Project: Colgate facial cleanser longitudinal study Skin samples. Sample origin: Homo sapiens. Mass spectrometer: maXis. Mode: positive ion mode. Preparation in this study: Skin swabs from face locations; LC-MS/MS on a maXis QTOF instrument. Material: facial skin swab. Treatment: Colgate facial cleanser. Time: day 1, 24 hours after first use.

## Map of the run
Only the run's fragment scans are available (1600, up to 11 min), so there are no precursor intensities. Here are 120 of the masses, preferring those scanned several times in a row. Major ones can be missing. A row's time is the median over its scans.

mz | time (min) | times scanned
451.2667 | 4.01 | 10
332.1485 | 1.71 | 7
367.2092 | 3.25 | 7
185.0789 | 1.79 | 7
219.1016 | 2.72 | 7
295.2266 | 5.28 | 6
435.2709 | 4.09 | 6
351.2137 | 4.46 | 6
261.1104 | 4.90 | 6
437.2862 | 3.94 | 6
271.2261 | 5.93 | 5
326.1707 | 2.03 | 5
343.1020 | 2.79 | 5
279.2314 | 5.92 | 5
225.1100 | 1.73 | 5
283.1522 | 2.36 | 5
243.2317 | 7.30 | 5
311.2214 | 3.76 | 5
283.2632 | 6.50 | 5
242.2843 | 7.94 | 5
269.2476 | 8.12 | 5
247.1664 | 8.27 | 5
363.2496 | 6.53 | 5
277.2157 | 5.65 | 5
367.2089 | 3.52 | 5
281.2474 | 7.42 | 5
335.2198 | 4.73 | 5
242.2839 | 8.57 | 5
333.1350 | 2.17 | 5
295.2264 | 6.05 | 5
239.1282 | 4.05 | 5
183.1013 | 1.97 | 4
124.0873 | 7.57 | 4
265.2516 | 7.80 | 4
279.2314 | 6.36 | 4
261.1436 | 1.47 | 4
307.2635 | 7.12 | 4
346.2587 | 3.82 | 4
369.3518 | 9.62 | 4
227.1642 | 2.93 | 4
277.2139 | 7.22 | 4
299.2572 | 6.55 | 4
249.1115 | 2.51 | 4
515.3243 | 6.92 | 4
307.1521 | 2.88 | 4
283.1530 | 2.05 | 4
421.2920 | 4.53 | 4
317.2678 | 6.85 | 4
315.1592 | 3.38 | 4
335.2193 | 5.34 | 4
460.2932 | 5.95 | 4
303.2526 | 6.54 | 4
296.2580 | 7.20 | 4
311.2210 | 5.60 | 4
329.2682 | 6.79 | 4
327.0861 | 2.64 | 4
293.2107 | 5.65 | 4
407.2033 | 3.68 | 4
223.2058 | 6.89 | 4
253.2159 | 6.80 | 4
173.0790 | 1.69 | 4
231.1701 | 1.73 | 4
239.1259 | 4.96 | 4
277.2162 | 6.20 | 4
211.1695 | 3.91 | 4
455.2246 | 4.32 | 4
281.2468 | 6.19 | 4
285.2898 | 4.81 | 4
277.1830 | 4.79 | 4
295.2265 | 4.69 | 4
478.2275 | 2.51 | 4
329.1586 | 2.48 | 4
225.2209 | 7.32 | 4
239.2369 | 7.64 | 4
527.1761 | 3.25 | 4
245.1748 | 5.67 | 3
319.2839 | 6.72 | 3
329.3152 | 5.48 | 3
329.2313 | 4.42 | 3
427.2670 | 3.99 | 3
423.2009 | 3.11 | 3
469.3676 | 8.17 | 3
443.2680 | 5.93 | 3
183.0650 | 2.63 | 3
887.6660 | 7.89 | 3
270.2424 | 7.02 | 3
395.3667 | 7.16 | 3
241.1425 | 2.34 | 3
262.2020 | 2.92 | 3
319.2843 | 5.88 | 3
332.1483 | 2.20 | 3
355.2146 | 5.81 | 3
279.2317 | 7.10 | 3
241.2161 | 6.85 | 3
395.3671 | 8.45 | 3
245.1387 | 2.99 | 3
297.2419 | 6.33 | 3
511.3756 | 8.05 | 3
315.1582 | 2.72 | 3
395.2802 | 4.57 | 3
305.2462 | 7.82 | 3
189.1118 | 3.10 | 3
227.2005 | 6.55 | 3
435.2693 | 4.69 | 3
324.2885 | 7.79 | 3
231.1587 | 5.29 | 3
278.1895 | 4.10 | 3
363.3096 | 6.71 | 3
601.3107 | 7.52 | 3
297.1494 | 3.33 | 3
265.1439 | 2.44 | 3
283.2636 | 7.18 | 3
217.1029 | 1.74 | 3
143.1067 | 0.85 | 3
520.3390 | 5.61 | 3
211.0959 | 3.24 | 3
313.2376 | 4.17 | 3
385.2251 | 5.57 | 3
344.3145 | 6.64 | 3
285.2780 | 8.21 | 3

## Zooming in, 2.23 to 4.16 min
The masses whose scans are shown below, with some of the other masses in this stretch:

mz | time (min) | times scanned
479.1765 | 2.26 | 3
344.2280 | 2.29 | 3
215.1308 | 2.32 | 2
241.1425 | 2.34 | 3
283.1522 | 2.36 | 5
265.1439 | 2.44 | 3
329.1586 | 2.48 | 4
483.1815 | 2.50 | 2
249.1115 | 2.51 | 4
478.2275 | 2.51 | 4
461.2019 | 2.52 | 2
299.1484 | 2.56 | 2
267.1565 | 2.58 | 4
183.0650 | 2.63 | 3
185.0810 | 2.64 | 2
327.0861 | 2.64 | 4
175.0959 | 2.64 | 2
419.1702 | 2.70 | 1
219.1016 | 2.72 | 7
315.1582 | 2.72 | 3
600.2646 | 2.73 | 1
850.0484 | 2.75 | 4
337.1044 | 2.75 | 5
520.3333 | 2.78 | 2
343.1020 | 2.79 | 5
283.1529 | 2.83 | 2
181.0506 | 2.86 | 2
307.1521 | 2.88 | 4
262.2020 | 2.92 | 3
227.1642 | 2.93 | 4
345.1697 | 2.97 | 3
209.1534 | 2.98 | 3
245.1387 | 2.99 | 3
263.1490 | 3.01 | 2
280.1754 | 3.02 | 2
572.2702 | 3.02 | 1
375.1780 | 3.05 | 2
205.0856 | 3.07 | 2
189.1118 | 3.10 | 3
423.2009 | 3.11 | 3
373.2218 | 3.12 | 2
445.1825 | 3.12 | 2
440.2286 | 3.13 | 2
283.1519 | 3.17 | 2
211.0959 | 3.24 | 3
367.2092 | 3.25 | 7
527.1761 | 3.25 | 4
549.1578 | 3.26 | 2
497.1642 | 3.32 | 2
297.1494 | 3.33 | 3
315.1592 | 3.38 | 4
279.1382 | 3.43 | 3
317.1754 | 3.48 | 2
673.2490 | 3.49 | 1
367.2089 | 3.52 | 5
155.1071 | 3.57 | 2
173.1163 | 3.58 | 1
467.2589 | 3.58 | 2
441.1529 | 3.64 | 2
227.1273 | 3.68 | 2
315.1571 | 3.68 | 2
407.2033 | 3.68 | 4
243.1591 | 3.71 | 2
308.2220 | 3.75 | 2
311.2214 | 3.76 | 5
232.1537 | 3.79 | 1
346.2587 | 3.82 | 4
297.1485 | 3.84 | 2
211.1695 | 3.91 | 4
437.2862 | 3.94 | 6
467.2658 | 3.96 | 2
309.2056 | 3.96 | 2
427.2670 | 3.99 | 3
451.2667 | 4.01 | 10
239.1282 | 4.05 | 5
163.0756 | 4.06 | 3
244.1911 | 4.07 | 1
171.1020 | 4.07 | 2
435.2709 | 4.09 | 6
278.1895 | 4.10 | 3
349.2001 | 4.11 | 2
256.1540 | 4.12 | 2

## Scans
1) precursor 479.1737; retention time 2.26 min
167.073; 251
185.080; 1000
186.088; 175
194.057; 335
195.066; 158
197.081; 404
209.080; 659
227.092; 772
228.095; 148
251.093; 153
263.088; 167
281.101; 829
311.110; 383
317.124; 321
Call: Tentative: Kelampayoside A (C20H30O13, [M+H]+), C1(O)(CO)COC(OCC2OC(Oc3cc(OC)c(OC)c(OC)c3)C(O)C(O)C2O)C1O, or a close isomer. Alternative with the same formula: 2-[(3,4,5-trihydroxyoxan-2-yl)oxymethyl]-6-(3,4,5-trimethoxyphenoxy)oxane-3,4,5-triol (COc1cc(OC2OC(COC3OCC(O)C(O)C3O)C(O)C(O)C2O)cc(OC)c1OC). Compound class: Organooxygen compounds.
Peak assignments:
185.080 = C9H13O4+
195.066 = C10H11O4+
197.081 = C10H13O4+
209.080 = C11H13O4+
227.092 = C11H15O5+
251.093 = C13H15O5+
281.101 = C14H17O6+
311.110 = C15H19O7+

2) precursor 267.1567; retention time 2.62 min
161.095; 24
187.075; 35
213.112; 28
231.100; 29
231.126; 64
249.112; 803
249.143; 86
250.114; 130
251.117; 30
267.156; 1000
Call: Tentative composition C15H23O4+. This scan alone may not settle the call.

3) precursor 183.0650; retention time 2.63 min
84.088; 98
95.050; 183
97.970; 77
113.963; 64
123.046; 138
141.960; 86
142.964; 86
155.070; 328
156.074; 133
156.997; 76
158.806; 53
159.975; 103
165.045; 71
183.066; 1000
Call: Tentatively Syringaldehyde, COc1cc(C=O)cc(OC)c1O or a related isomer (C9H10O4, [M+H]+).

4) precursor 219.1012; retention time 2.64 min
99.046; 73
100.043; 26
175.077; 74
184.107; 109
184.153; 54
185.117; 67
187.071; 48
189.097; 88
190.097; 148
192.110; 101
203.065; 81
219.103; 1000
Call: Tentative composition C13H15O3+.

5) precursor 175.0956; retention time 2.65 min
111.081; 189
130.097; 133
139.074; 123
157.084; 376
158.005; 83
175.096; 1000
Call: Ion C8H15O4+, likely [M+H]+ of C8H14O4; structure open.

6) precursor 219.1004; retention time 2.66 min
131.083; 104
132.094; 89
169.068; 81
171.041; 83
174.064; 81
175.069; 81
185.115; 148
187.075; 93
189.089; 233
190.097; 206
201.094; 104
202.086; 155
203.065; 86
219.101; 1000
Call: The ion is C13H15O3+. This scan alone may not settle the call.

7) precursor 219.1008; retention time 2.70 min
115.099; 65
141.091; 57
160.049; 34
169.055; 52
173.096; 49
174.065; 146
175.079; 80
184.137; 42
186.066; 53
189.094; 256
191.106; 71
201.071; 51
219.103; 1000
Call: The ion is C13H15O3+. This scan alone may not settle the call.

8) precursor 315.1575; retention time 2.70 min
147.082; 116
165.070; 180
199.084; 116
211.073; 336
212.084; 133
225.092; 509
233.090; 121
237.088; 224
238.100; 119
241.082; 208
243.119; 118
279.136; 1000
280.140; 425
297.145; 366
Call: Ion C19H23O4+, likely [M+H]+ of C19H22O4; structure open. (p = 0.81).
Peak assignments:
165.070 = C13H9+
211.073 = C14H11O2+
225.092 = C15H13O2+
279.136 = C19H19O2+

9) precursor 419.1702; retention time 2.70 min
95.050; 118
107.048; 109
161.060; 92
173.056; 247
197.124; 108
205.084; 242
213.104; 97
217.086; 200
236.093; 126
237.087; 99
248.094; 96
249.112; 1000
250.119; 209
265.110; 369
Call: Ion C22H27O8+, likely [M+H]+ of C22H26O8; structure open. This scan alone may not settle the call. (p = 0.84).
Peak assignments:
95.050 = C6H7O+
107.048 = C7H7O+
161.060 = C10H9O2+
205.084 = C12H13O3+
217.086 = C13H13O3+
249.112 = C14H17O4+
Structure candidates for C22H26O8 [M+H]+, most likely first:
syringaresinol, COc1cc(C2OCC3C(c4cc(OC)c(O)c(OC)c4)OCC23)cc(OC)c1O: 9%
COc1cc2c(c(OC)c1O)C1c3c(cc(OC)c(O)c3OC)OCC(C2)C1CO: 6%
COc1cc2c(c(OC)c1O)OCC1Cc3cc(OC)c(O)c(OC)c3C2C1CO: 4%
something else: 81%

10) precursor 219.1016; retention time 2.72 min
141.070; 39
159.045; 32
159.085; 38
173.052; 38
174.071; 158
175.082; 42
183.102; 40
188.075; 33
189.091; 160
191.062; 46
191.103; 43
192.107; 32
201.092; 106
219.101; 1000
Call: The ion is C13H15O3+.

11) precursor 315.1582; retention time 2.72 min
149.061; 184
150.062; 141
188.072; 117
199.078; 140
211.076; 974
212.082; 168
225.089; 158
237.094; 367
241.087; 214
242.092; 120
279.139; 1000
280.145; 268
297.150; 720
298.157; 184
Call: Ion C19H23O4+, likely [M+H]+ of C19H22O4; structure open. (p = 0.92).
Peak assignments:
211.076 = C14H11O2+
241.087 = C15H13O3+
279.139 = C19H19O2+
297.150 = C19H21O3+
Structure candidates for C19H22O4 [M+H]+, most likely first:
Oc1ccc2cc1Oc1ccc(cc1)CCC(O)CC(O)CC2: 16%
Oc1ccc2cc1Oc1ccc(cc1)CCCCC(O)C(O)C2 (in silico): 4%
Oc1ccc2cc1Oc1ccc(cc1)C(O)CCCC(O)CC2: 4%
Oc1ccc2cc1Oc1ccc(cc1)C(O)CC(O)CCCC2: 3%
something else: 73%

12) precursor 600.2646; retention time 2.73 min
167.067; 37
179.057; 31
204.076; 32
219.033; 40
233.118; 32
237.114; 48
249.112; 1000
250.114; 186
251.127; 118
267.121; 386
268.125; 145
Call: Formula C28H38O13, ion [M+NH4]+. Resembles Lyoniresinol 9'-glucoside (COc1cc(C2c3c(cc(OC)c(O)c3OC)CC(CO)C2COC2OC(CO)C(O)C(O)C2O)cc(OC)c1O) but not peak for peak; possibly an isomer. The isomer COc1cc(C2c3c(cc(OC)c(O)c3OC)CC(COC3OC(CO)C(O)C(O)C3O)C2CO)cc(OC)c1O fits about as well. Belongs to Lignans, neolignans and related compounds / Lignan glycosides.
Peak assignments:
233.118 = C14H17O3+
249.112 = C14H17O4+
251.127 = C14H19O4+
267.121 = C14H19O5+

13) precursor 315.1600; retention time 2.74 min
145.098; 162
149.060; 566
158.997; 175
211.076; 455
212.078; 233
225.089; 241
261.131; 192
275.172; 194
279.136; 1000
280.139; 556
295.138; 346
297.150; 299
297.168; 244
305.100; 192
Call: Ion C19H23O4+, likely [M+H]+ of C19H22O4; structure open. Much of the strong signal is not assigned to this ion.

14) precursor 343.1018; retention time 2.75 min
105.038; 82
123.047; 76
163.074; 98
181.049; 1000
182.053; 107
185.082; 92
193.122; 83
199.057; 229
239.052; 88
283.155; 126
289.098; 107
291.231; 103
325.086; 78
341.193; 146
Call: Tentative composition C15H19O9+. (p = 0.63).
Peak assignments:
163.074 = C10H11O2+
181.049 = C9H9O4+
185.082 = C9H13O4+
193.122 = C12H17O2+

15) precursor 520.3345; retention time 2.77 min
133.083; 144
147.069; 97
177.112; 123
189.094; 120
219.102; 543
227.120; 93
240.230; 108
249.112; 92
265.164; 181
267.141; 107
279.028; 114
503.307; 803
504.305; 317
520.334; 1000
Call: [M+NH4]+ of C22H46O12, probably undecaethylene glycol, OCCOCCOCCOCCOCCOCCOCCOCCOCCOCCOCCO. (p = 0.71). Likely class: Organooxygen compounds. This scan alone may not settle the call.
Peak assignments:
177.112 = C8H17O4+ (*CCOCCOCCOCCO)
219.102 = C13H15O3+
240.230 = C15H30NO+
249.112 = C14H17O4+
265.164 = C12H25O6+ (*CCOCCOCCOCCOCCOCCO)
503.307 = C22H47O12+
520.334 = precursor
Structure candidates for C22H46O12 [M+NH4]+, most likely first:
undecaethylene glycol, OCCOCCOCCOCCOCCOCCOCCOCCOCCOCCOCCO: 71%
something else: 29%

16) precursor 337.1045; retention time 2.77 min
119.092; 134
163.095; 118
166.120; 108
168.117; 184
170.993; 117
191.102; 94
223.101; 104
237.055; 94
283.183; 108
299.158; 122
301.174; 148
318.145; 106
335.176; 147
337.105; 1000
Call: Tentative composition C18H18NaO5+. This ion alone may not settle the call.

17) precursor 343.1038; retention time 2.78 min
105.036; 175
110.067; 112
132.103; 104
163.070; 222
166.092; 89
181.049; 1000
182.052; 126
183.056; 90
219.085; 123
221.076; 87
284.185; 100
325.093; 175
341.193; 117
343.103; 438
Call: Ion C15H19O9+, likely [M+H]+ of C15H18O9; structure open. This scan alone may not settle the call. (p = 0.76).
Peak assignments:
181.049 = C9H9O4+
219.085 = C9H15O6+
325.093 = C15H17O8+
343.103 = precursor

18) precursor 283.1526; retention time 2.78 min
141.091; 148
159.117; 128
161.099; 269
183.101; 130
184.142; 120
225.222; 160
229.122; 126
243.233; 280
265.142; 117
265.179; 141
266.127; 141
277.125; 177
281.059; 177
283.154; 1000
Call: Tentative composition C15H23O5+. This scan alone may not settle the call.

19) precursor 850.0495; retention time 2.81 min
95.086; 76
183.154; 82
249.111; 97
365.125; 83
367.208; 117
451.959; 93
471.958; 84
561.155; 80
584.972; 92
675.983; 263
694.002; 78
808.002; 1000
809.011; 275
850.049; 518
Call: Losses from the precursor: C3H6 to 808.002. Small ions: 95.086 C7H11+.

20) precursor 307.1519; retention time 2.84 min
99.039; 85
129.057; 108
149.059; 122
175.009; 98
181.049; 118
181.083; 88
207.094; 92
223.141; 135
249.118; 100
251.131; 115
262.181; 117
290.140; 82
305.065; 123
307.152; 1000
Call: Tentative composition C17H23O5+. This scan alone may not settle the call.

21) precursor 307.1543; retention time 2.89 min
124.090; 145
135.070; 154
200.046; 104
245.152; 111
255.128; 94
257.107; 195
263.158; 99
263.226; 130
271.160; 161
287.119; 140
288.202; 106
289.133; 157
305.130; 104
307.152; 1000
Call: Tentative composition C17H23O5+. This scan alone may not settle the call.

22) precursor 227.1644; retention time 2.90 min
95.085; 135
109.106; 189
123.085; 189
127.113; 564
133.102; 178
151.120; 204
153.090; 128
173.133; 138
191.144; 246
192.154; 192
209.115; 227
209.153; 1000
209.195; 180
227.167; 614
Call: Losses from the precursor: H2O to 209.153, 2 H2O to 191.144, 3 H2O to 173.133. Formula candidates: C13H23O3+, score 0.90. Under C13H23O3+: assigned ions: 209.153 C13H21O2+, 191.144 C13H19O+, 173.133 C13H17+, 153.090 C9H13O2+, 133.102 C10H13+, 127.113 C8H15O+, 95.085 C7H11+.

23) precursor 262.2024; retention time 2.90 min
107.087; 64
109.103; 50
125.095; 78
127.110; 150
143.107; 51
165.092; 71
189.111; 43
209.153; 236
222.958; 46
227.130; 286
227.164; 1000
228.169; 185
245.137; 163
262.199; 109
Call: Ion C13H28NO4+, likely [M+NH4]+ of C13H24O4; structure open. This scan alone may not settle the call. (p = 0.89).
Peak assignments:
107.087 = C8H11+
125.095 = C8H13O+
127.110 = C8H15O+
143.107 = C8H15O2+
189.111 = C9H17O4+
209.153 = C13H21O2+
227.164 = C13H23O3+
262.199 = precursor

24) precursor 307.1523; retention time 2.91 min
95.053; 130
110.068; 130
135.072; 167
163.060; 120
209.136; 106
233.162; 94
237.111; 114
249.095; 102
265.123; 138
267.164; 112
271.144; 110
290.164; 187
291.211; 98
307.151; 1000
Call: The ion is C17H23O5+. This scan alone may not settle the call.

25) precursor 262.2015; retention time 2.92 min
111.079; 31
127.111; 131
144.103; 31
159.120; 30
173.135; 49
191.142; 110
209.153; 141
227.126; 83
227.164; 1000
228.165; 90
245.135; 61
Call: Ion C13H28NO4+, likely [M+NH4]+ of C13H24O4; structure open. (p = 0.96).
Peak assignments:
127.111 = C8H15O+
191.142 = C13H19O+
209.153 = C13H21O2+
227.164 = C13H23O3+

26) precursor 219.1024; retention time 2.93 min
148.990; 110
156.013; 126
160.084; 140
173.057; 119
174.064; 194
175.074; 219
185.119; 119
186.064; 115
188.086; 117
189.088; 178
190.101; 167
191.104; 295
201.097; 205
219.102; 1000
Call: Tentative composition C13H15O3+. This scan alone may not settle the call.

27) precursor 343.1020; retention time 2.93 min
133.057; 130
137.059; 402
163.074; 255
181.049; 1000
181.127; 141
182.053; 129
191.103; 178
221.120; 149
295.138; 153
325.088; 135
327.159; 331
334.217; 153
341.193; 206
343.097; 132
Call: Tentative composition C15H19O9+. Much of the strong signal is not assigned to this ion.

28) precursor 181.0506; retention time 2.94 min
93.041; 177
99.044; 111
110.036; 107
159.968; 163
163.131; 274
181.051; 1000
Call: Tentative composition C9H9O4+. This scan alone may not settle the call.

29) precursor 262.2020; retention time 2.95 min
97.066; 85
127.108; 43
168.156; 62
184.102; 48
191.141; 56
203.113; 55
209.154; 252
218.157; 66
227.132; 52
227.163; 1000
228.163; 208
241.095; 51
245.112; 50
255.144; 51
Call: Ion C13H28NO4+, likely [M+NH4]+ of C13H24O4; structure open. This scan alone may not settle the call. (p = 0.92).
Peak assignments:
97.066 = C6H9O+
209.154 = C13H21O2+
227.163 = C13H23O3+

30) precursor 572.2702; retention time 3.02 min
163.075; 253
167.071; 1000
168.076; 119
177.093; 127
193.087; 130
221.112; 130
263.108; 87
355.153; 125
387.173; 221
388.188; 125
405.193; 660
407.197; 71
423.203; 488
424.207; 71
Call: The ion is C27H42NO12+. (p = 1.00). Likely class: Lignan glycosides.
Peak assignments:
163.075 = C10H11O2+
167.071 = C9H11O3+
263.108 = C18H15O2+

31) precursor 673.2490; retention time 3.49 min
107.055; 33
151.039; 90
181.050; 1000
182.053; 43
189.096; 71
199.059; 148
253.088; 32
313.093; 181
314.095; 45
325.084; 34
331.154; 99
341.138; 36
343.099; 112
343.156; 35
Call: The ion is C34H41O14+. (p = 0.93).
Peak assignments:
151.039 = C8H7O3+
181.050 = C9H9O4+
199.059 = C9H11O5+
313.093 = C14H17O8+
331.154 = C19H23O5+
343.099 = C22H15O4+

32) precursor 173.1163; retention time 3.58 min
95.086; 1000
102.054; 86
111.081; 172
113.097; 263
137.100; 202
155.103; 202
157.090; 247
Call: The ion is C9H17O3+. (p = 1.00).
Peak assignments:
95.086 = C7H11+
111.081 = C7H11O+
113.097 = C7H13O+

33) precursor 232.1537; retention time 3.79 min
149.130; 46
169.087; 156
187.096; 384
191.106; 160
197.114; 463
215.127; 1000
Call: Ion C11H22NO4+, likely [M+NH4]+ of C11H18O4; structure open. (p = 0.95).
Peak assignments:
169.087 = C9H13O3+
187.096 = C9H15O4+
215.127 = C11H19O4+

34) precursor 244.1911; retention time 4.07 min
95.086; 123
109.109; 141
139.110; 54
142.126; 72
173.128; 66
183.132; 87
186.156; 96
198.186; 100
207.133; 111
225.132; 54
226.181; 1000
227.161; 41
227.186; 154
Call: Ion C13H26NO3+, likely [M+H]+ of C13H25NO3; structure open. (p = 0.91).
Peak assignments:
95.086 = C7H11+
139.110 = C9H15O+
198.186 = C12H24NO+
226.181 = C13H24NO2+

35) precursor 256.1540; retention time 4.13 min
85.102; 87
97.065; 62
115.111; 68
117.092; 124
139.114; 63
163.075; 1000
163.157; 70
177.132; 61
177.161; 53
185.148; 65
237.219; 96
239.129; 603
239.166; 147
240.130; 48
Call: Ion C13H22NO4+, likely [M+NH4]+ of C13H18O4; structure open. (p = 0.95). Likely class: Benzene and substituted derivatives.
Peak assignments:
85.102 = C6H13+
97.065 = C6H9O+
115.111 = C7H15O+
117.092 = C6H13O2+
163.075 = C10H11O2+
239.129 = C13H19O4+

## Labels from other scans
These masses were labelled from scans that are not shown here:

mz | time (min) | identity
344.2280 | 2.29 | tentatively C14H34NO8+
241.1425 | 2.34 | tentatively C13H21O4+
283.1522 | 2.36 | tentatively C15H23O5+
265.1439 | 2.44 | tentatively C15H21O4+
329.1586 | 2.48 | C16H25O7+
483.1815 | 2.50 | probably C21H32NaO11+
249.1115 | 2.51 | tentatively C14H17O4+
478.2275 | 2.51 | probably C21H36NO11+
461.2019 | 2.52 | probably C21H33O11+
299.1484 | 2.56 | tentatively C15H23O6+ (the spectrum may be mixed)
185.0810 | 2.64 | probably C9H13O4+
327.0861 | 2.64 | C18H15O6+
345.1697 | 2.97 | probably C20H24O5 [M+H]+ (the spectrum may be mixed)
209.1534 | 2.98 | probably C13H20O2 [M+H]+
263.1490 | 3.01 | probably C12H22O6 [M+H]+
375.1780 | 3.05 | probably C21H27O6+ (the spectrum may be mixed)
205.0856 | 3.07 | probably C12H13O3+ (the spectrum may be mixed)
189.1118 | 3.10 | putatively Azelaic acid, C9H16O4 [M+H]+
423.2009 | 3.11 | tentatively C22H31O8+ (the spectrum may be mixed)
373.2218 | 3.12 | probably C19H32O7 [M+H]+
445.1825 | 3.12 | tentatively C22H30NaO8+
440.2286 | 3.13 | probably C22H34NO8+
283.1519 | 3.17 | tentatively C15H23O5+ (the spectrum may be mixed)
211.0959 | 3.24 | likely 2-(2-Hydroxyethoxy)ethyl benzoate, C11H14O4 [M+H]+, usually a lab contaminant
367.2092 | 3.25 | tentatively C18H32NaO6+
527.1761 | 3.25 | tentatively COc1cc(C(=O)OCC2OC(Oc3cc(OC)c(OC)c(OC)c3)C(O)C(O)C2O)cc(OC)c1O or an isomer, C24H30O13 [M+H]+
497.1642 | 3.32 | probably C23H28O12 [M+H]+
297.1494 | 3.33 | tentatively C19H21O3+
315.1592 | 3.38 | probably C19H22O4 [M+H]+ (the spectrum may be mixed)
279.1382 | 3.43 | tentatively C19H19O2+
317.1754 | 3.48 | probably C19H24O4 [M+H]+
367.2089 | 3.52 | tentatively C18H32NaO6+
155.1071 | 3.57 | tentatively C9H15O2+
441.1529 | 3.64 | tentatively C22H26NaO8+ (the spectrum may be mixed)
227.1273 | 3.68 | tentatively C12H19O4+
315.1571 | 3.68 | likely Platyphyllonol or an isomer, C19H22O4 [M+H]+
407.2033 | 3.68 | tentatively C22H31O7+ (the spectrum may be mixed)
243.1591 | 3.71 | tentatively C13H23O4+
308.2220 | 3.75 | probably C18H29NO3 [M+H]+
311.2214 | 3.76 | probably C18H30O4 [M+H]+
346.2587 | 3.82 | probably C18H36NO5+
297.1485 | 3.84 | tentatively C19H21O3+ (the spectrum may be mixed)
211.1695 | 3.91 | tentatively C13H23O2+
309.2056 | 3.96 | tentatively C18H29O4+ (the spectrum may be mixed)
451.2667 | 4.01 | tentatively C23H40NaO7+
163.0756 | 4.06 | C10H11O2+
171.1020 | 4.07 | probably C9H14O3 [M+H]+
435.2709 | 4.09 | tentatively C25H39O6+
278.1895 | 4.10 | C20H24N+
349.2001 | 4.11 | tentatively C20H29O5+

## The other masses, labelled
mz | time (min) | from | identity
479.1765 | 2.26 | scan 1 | tentatively Kelampayoside A or an isomer, C20H30O13 [M+H]+
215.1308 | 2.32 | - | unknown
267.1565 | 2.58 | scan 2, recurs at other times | tentatively C15H23O4+ (perhaps background, or a peak's tail)
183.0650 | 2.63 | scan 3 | tentatively Syringaldehyde or an isomer, C9H10O4 [M+H]+
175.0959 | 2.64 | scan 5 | probably C8H14O4 [M+H]+
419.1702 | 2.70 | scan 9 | probably C22H26O8 [M+H]+
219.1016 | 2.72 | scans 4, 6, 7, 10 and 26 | tentatively C13H15O3+
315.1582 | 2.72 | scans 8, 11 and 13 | probably C19H22O4 [M+H]+
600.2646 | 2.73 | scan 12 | tentatively Lyoniresinol 9'-glucoside or an isomer, C28H38O13 [M+NH4]+
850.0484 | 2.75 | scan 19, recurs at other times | unknown (perhaps background, or a peak's tail)
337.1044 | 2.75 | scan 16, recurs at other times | tentatively C18H18NaO5+ (perhaps background, or a peak's tail)
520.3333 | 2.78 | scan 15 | likely undecaethylene glycol, C22H46O12 [M+NH4]+, usually a lab contaminant
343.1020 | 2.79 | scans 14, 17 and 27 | probably C15H18O9 [M+H]+
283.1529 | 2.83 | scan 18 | tentatively C15H23O5+
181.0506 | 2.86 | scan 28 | tentatively C9H9O4+
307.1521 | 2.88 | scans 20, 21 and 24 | tentatively C17H23O5+
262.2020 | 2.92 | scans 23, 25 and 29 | probably C13H24O4 [M+NH4]+
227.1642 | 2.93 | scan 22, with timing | probably [M+H-H2O]+ of the molecule that gives 262.2020 (C13H24O4)
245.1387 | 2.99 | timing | probably [M+H-H2O]+ of the molecule that gives 263.1490 (C12H22O6)
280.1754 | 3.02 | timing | probably [M+NH4]+ of the molecule that gives 263.1490 (C12H22O6)
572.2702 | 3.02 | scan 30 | C27H42NO12+
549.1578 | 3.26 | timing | probably [M+Na]+ of the molecule that gives 527.1761 (C24H30O13)
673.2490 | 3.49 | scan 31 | C34H41O14+
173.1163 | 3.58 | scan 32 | C9H17O3+
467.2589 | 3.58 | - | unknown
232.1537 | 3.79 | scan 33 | probably C11H18O4 [M+NH4]+
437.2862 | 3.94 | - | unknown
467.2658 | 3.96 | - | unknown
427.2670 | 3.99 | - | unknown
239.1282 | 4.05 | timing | probably [M+H]+ of the molecule that gives 256.1540 (C13H18O4)
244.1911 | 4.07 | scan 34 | probably C13H25NO3 [M+H]+
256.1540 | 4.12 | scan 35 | probably C13H18O4 [M+NH4]+

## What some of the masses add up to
- At 2.92 min, 2 masses probably come from one molecule, C13H24O4: 262.2020 [M+NH4]+ and 227.1642 [M+H-H2O]+.
- At 3.01 min, 3 masses probably come from one molecule, C12H22O6: 263.1490 [M+H]+, 280.1754 [M+NH4]+ and 245.1387 [M+H-H2O]+.
- At 3.25 min, 2 masses probably come from one molecule, tentatively COc1cc(C(=O)OCC2OC(Oc3cc(OC)c(OC)c(OC)c3)C(O)C(O)C2O)cc(OC)c1O or an isomer (C24H30O13): 527.1761 [M+H]+ and 549.1578 [M+Na]+.
- At 4.12 min, 2 masses probably come from one molecule, C13H18O4: 256.1540 [M+NH4]+ and 239.1282 [M+H]+.